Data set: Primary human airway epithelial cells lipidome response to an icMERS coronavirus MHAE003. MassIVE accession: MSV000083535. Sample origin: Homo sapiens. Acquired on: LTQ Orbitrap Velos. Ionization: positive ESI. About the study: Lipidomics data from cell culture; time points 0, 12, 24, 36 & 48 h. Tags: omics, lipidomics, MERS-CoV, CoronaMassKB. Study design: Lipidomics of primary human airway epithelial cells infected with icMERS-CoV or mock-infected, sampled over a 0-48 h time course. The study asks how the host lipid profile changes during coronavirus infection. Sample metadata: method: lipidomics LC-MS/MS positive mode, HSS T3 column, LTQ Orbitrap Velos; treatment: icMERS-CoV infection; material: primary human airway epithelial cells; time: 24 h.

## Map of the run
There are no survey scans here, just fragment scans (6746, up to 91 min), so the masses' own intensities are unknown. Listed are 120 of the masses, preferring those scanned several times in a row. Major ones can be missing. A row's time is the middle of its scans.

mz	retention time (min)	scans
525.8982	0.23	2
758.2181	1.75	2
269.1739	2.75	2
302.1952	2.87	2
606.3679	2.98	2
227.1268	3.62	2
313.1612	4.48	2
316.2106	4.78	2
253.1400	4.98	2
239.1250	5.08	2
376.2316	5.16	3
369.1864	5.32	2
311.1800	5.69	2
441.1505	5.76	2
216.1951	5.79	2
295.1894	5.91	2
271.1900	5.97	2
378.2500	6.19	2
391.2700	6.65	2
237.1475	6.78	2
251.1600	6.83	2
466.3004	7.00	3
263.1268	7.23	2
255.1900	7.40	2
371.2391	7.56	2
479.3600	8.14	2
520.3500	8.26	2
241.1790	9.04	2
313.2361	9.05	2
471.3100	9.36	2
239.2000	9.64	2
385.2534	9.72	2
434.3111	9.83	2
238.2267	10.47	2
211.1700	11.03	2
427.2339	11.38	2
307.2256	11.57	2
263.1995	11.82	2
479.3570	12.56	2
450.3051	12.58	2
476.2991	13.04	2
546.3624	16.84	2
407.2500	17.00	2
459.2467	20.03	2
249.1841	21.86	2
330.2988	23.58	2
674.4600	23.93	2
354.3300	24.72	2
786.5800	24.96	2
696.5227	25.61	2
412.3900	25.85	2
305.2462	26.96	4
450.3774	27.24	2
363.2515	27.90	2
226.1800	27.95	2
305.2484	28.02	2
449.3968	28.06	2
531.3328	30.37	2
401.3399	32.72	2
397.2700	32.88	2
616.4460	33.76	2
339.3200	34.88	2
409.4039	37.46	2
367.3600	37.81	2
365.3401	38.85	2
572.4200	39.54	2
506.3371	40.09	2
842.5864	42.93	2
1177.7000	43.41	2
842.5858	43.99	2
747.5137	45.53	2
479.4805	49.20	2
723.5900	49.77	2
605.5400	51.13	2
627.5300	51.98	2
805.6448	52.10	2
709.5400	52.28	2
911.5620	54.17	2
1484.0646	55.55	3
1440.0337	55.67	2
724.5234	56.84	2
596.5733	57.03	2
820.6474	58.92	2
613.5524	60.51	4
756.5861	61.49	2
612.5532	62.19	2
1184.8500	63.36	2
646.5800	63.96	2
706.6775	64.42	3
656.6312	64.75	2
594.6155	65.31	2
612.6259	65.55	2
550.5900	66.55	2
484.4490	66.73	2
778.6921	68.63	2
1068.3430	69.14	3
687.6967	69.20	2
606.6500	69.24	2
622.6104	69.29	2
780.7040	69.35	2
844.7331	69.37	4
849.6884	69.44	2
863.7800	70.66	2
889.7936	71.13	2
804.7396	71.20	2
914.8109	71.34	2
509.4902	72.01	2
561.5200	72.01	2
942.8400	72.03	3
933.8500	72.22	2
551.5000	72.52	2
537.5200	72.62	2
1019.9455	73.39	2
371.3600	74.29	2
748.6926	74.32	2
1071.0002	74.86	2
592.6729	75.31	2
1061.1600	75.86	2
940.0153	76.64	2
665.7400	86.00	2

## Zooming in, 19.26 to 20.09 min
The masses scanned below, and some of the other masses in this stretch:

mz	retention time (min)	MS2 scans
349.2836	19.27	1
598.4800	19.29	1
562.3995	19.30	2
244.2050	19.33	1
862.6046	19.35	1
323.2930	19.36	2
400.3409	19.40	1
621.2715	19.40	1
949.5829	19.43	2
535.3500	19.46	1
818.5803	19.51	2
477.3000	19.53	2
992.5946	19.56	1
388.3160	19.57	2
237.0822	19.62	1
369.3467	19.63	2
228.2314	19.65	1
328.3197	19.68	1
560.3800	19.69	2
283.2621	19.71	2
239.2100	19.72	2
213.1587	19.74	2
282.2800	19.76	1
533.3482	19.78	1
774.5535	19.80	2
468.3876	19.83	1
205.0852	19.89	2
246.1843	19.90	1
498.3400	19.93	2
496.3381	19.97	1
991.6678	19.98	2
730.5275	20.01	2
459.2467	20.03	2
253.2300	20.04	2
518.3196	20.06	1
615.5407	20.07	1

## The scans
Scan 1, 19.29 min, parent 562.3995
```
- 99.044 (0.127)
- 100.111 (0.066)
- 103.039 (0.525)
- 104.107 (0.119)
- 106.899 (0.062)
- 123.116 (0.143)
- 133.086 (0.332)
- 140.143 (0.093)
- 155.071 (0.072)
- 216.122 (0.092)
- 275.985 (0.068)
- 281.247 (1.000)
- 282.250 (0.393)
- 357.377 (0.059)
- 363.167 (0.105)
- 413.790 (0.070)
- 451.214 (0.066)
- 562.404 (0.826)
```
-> Low-mass fragments fit 140.143 C9H18N+, 133.086 C6H13O3+, 123.116 C9H15+, 104.107 C5H14NO+, 103.039 C4H7O3+, 100.111 C6H14N+, 99.044 C5H7O2+. Often a marker: 133.086 (polyethylene glycol unit); isomers are possible.

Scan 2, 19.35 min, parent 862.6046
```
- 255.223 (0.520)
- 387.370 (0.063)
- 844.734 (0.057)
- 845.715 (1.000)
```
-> Ion formula probably C42H88NO16+. This scan alone may not settle the call. Some main peaks are unassigned, so the spectrum may be mixed.

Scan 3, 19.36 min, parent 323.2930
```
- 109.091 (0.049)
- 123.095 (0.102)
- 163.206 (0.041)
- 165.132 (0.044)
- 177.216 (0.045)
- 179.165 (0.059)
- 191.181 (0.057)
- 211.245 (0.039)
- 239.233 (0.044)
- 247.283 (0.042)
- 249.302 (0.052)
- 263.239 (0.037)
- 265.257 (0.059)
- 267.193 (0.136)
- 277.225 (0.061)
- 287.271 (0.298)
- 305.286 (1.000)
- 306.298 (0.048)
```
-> Ion formula probably C21H39O2+.

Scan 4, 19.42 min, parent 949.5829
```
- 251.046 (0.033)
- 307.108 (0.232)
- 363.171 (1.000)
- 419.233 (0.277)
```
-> Ion formula probably C56H87O8P2+. Confidence 0.76.
Fragment ions: m/z 307.108 C16H20O4P+

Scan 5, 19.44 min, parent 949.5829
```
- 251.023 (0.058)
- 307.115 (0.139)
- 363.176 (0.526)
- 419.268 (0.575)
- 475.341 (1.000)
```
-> Ion formula probably C56H87O8P2+. This scan alone may not settle the call. Confidence 0.74.
Candidates for C28H43O4P [2M+H]+, with the chance of each: 0.29 bis(2,4-ditert-butylphenyl) hydrogen phosphate, CC(C)(C)c1ccc(OP(=O)(O)Oc2ccc(C(C)(C)C)cc2C(C)(C)C)c(C(C)(C)C)c1; 0.03 bis(2,6-ditert-butylphenyl) hydrogen phosphate, CC(C)(C)c1cccc(C(C)(C)C)c1OP(=O)(O)Oc1c(C(C)(C)C)cccc1C(C)(C)C; 0.68 other
Fragment ions: m/z 475.341 C29H47O5+; m/z 251.023 C8H13O5P2+

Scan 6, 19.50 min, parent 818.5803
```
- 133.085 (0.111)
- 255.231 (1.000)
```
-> Likely CCCCCCCCCCCCCC(=O)OCCOCCOCCOCCOCCOCCOCCOCCOCCOCCOCCOCCOCCO or a close isomer (C40H80O15, [M+NH4]+). Confidence 0.77. Class: Fatty Acyls.
Fragment ions: m/z 255.231 C16H31O2+; m/z 133.085 C6H13O3+

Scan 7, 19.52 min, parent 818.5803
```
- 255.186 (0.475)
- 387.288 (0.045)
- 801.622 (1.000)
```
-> Composition C40H84NO15+; not identified further. This scan alone may not settle the call. Some main peaks are unassigned, so the spectrum may be mixed.

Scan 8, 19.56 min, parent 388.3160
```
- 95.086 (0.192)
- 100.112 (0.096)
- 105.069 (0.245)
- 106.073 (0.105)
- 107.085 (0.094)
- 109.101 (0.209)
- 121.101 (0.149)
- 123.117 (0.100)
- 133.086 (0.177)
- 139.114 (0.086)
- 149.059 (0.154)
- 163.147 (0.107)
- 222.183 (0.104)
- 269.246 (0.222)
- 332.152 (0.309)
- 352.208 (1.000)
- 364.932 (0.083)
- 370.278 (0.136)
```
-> Low-mass fragments fit 163.147 C12H19+, 133.086 C6H13O3+, 123.117 C9H15+, 121.101 C9H13+, 109.101 C8H13+, 107.085 C8H11+, 105.069 C8H9+, 100.112 C6H14N+, 95.086 C7H11+. Often a marker: 133.086 (polyethylene glycol unit); isomers are possible.

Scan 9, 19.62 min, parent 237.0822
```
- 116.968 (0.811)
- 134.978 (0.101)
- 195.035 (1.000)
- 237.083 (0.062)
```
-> Reads as inorganic or metal-containing ion. Confidence 0.93.

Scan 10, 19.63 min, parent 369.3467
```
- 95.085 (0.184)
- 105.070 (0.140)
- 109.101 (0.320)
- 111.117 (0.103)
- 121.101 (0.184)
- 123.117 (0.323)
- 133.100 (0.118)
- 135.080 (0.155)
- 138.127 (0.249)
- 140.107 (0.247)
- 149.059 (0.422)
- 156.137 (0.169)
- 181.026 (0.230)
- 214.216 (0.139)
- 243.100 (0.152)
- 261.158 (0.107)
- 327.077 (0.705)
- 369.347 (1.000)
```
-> Low-mass fragments fit 140.107 C8H14NO+, 138.127 C9H16N+, 133.100 C10H13+, 123.117 C9H15+, 121.101 C9H13+, 111.117 C8H15+, 109.101 C8H13+, 105.070 C8H9+, 95.085 C7H11+.

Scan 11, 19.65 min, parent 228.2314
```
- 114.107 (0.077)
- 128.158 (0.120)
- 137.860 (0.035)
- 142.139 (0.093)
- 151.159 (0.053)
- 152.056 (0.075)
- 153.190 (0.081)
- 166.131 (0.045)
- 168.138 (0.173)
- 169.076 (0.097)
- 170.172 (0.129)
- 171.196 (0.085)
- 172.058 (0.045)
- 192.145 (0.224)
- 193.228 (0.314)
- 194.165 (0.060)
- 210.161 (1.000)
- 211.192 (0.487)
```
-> Ion formula probably C14H30NO+. Some main peaks are unassigned, so the spectrum may be mixed.

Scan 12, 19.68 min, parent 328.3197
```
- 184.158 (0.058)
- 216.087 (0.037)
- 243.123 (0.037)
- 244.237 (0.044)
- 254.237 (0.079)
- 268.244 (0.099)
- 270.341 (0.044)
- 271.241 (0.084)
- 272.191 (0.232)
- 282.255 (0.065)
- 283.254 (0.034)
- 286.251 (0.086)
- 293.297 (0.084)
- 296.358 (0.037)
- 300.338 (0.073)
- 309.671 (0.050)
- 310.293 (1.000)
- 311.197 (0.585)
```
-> Ion formula probably C20H42NO2+. Some main peaks are unassigned, so the spectrum may be mixed.

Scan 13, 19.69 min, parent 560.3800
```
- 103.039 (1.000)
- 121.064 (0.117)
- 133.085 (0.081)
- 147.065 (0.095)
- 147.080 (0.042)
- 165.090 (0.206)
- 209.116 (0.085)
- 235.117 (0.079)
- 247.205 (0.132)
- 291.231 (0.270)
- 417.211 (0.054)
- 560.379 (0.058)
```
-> [M+NH4]+ of C29H50O9; a weak lead is CCCCCCCCCc1ccc(OCCOCCOCCOCCOCCOCCOCC(=O)O)cc1 or something close to it. Confidence 0.50.
Candidates for C29H50O9 [M+NH4]+, with the chance of each: 0.20 CCCCCCCCCc1ccc(OCCOCCOCCOCCOCCOCCOCC(=O)O)cc1; 0.06 CCC(C)CCC(CC)c1ccc(OCCOCCOCCOCCOCCOCCOCC(=O)O)cc1; 0.74 other
Fragment ions: m/z 560.379 precursor; m/z 417.211 C20H33O9+; m/z 291.231 C19H31O2+; m/z 247.205 C17H27O+; m/z 235.117 C10H19O6+; m/z 209.116 C12H17O3+; m/z 165.090 C10H13O2+; m/z 147.080 C10H11O+; m/z 147.065 C6H11O4+; m/z 133.085 C6H13O3+; m/z 121.064 C8H9O+; m/z 103.039 C4H7O3+

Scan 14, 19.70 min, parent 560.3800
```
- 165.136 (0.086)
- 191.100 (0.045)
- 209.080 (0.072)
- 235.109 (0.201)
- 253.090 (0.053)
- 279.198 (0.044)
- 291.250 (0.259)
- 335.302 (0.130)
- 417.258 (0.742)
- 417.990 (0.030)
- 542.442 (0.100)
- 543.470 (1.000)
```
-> Ion formula probably C29H54NO9+. This scan alone may not settle the call. Some main peaks are unassigned, so the spectrum may be mixed.

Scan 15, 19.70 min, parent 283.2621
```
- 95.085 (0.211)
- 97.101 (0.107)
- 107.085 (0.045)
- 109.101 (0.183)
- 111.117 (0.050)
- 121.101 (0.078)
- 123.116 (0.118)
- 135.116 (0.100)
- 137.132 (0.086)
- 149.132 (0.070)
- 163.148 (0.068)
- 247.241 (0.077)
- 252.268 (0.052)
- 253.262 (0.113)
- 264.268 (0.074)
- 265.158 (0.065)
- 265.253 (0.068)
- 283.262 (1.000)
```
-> C18H35O2+; most likely C18H34O2 as [M+H]+. No structure assigned. Confidence 0.90.
Fragment ions: m/z 283.262 precursor; m/z 247.241 C18H31+ (loss of 2 H2O); m/z 149.132 C11H17+; m/z 137.132 C10H17+; m/z 135.116 C10H15+; m/z 123.116 C9H15+; m/z 121.101 C9H13+; m/z 111.117 C8H15+; m/z 109.101 C8H13+; m/z 107.085 C8H11+; m/z 97.101 C7H13+; m/z 95.085 C7H11+

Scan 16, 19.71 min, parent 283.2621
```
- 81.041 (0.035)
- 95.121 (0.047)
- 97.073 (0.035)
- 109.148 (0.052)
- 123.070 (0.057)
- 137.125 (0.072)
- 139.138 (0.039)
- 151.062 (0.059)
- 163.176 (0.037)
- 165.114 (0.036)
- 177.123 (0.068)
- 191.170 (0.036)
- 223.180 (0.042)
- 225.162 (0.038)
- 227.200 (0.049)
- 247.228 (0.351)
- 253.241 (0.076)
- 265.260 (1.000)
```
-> Ion formula probably C18H35O2+. Some main peaks are unassigned, so the spectrum may be mixed.

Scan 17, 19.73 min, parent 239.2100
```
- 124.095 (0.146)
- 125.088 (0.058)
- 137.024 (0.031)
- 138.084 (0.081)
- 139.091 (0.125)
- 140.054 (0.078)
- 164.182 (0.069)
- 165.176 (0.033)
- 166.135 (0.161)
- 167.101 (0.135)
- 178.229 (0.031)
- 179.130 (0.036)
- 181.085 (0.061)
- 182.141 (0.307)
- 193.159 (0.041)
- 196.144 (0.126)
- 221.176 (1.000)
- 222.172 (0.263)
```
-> Composition C14H27N2O+; not identified further. This scan alone may not settle the call. Confidence 0.93.
Fragment ions: m/z 221.176 C14H23NO+•; m/z 193.159 C13H21O+ (loss of CH6N2)

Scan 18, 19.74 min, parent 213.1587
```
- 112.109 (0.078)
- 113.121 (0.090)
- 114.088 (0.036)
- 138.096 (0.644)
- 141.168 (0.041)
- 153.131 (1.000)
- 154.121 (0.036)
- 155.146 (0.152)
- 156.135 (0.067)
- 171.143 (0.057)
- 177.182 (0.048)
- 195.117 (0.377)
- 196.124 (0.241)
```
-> Ion formula probably C11H21N2O2+. Some main peaks are unassigned, so the spectrum may be mixed.

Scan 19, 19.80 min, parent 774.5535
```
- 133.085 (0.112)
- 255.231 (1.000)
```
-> [M+NH4]+ of C38H76O14; a weak lead is CCCCCCCCCCCCCC(=O)OCCOCCOCCOCCOCCOCCOCCOCCOCCOCCOCCOCCO or something close to it. Confidence 0.51.
Fragment ions: m/z 255.231 C16H31O2+; m/z 133.085 C6H13O3+

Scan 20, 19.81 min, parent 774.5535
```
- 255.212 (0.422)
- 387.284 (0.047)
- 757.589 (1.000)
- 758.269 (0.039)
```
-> Composition C38H80NO14+; not identified further. This scan alone may not settle the call. Some main peaks are unassigned, so the spectrum may be mixed.

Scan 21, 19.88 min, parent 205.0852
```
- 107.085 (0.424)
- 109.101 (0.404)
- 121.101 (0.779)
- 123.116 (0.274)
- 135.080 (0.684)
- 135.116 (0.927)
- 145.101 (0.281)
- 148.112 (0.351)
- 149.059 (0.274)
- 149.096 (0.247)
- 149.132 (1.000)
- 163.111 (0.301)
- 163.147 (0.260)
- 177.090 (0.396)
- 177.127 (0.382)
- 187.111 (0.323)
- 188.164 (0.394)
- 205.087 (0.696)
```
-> Composition C12H13O3+; not identified further.

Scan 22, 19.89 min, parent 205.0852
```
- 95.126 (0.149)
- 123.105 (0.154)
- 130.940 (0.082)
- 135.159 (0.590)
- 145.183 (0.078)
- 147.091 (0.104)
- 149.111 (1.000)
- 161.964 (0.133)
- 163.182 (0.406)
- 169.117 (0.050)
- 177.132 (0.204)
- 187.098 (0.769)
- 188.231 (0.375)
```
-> Composition C12H13O3+; not identified further. This scan alone may not settle the call. Some main peaks are unassigned, so the spectrum may be mixed.

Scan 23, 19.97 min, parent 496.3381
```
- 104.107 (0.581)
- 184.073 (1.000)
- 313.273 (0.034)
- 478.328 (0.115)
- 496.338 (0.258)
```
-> Lipid: LPC 16:0 (C24H50NO7P, [M+H]+).
Fragment ions: m/z 496.338 precursor; m/z 478.328 C24H49NO6P+ (loss of H2O); m/z 184.073 C5H15NO4P+; m/z 104.107 C5H14NO+

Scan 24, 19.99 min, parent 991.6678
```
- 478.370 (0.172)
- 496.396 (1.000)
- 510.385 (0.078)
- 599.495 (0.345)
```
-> Comes out with scan 23, and the two masses fit one molecule, C24H50NO7P, as [M+H]+ there and [2M+H]+ here. So this ion is probably C48H101N2O14P2+.
Fragment ions: m/z 599.495 C34H67N2O6+; m/z 496.396 C29H54NO5+

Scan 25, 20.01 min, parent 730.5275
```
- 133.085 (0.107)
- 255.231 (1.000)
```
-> Likely CCCCCCCCCCCCCC(=O)OCCOCCOCCOCCOCCOCCOCCOCCOCCOCCOCCO or a close isomer (C36H72O13, [M+NH4]+). Confidence 0.76.
Fragment ions: m/z 255.231 C16H31O2+; m/z 133.085 C6H13O3+

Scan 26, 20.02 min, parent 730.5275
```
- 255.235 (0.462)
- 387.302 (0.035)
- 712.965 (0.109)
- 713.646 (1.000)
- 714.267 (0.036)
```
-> Composition C36H76NO13+; not identified further. This scan alone may not settle the call. Some main peaks are unassigned, so the spectrum may be mixed.

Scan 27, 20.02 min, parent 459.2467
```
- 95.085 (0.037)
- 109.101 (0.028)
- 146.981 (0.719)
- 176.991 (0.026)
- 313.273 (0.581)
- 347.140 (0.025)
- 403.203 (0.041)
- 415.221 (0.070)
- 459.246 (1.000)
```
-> [M+Na]+ of C21H41O7P; a weak lead is C=COP(=O)(O)OCC(O)COC(=O)CCCCCCCCCCCCCCC or something close to it. Confidence 0.51.
Candidates for C21H41O7P [M+Na]+, with the chance of each: 0.25 C=COP(=O)(O)OCC(O)COC(=O)CCCCCCCCCCCCCCC; 0.10 CCCCCCCCCCCCCCCC(=O)OCC(O)COP1(=O)OCCO1 (in silico); 0.65 other
Fragment ions: m/z 459.246 precursor; m/z 313.273 C19H37O3+; m/z 146.981 C2H5NaO4P+; m/z 95.085 C7H11+

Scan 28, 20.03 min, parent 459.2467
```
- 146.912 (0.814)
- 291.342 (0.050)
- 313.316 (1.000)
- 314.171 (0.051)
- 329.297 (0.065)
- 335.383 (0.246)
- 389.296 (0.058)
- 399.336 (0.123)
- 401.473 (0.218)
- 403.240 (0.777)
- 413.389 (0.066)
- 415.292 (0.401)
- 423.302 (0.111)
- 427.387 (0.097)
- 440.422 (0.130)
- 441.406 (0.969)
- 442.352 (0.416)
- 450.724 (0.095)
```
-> Ion formula probably C21H41NaO7P+. This scan alone may not settle the call. Some main peaks are unassigned, so the spectrum may be mixed.

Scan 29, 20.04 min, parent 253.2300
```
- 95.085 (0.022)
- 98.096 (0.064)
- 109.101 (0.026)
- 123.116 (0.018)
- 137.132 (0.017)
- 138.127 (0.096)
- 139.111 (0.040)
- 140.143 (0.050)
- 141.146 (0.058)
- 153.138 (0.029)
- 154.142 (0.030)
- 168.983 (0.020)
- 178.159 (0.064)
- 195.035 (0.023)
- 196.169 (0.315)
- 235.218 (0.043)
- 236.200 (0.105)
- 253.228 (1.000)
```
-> Unknown.

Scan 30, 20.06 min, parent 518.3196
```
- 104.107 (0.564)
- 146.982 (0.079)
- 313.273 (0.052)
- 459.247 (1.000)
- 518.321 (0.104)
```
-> Probably LPC 16:0, C24H50NO7P, as [M+Na]+. Confidence 0.73.
Fragment ions: m/z 518.321 precursor; m/z 459.247 C21H41NaO7P+ (loss of C3H9N); m/z 313.273 C19H37O3+; m/z 146.982 C2H5NaO4P+; m/z 104.107 C5H14NO+

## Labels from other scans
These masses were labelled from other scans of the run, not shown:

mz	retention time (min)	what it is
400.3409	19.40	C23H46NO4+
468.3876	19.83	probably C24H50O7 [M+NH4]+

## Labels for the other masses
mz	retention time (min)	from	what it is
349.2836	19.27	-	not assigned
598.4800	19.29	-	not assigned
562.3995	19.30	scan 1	not assigned
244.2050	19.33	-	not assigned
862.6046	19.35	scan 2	tentatively C42H88NO16+ (the spectrum may be mixed)
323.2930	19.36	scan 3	tentatively C21H39O2+
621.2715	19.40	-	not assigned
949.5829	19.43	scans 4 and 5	tentatively C56H87O8P2+
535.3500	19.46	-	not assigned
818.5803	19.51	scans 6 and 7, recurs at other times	likely CCCCCCCCCCCCCC(=O)OCCOCCOCCOCCOCCOCCOCCOCCOCCOCCOCCOCCOCCO or an isomer, C40H80O15 [M+NH4]+, usually a lab contaminant (perhaps background, or a peak's tail)
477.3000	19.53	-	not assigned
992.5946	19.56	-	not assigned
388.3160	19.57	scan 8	not assigned
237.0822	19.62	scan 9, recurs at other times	probably an inorganic or metal-containing ion (perhaps background, or a peak's tail)
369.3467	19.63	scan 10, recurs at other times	not assigned (perhaps background, or a peak's tail)
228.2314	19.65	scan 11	tentatively C14H30NO+ (the spectrum may be mixed)
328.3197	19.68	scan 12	tentatively C20H42NO2+ (the spectrum may be mixed)
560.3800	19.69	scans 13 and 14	tentatively CCCCCCCCCc1ccc(OCCOCCOCCOCCOCCOCCOCC(=O)O)cc1 or an isomer, C29H50O9 [M+NH4]+, usually a lab contaminant
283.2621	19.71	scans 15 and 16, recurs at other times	probably C18H34O2 [M+H]+ (perhaps background, or a peak's tail)
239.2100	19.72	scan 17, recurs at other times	probably C14H27N2O+ (perhaps background, or a peak's tail)
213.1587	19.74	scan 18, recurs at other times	tentatively C11H21N2O2+ (the spectrum may be mixed) (perhaps background, or a peak's tail)
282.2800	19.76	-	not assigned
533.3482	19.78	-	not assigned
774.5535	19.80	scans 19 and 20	tentatively CCCCCCCCCCCCCC(=O)OCCOCCOCCOCCOCCOCCOCCOCCOCCOCCOCCOCCO or an isomer, C38H76O14 [M+NH4]+, usually a lab contaminant
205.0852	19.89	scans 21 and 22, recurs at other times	probably C12H13O3+ (perhaps background, or a peak's tail)
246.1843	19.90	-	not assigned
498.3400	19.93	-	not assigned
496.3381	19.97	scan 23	LPC 16:0, C24H50NO7P [M+H]+
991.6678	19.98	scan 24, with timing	probably [2M+H]+ of the molecule that gives 496.3381 (LPC 16:0)
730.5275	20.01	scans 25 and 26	likely CCCCCCCCCCCCCC(=O)OCCOCCOCCOCCOCCOCCOCCOCCOCCOCCOCCO or an isomer, C36H72O13 [M+NH4]+, usually a lab contaminant
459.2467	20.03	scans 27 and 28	tentatively C=COP(=O)(O)OCC(O)COC(=O)CCCCCCCCCCCCCCC or an isomer, C21H41O7P [M+Na]+
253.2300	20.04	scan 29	not assigned
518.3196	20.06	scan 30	likely LPC 16:0, C24H50NO7P [M+Na]+
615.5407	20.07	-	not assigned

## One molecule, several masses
- At 19.97 min, 2 masses probably come from one molecule, LPC 16:0 (C24H50NO7P): 496.3381 [M+H]+ and 991.6678 [2M+H]+.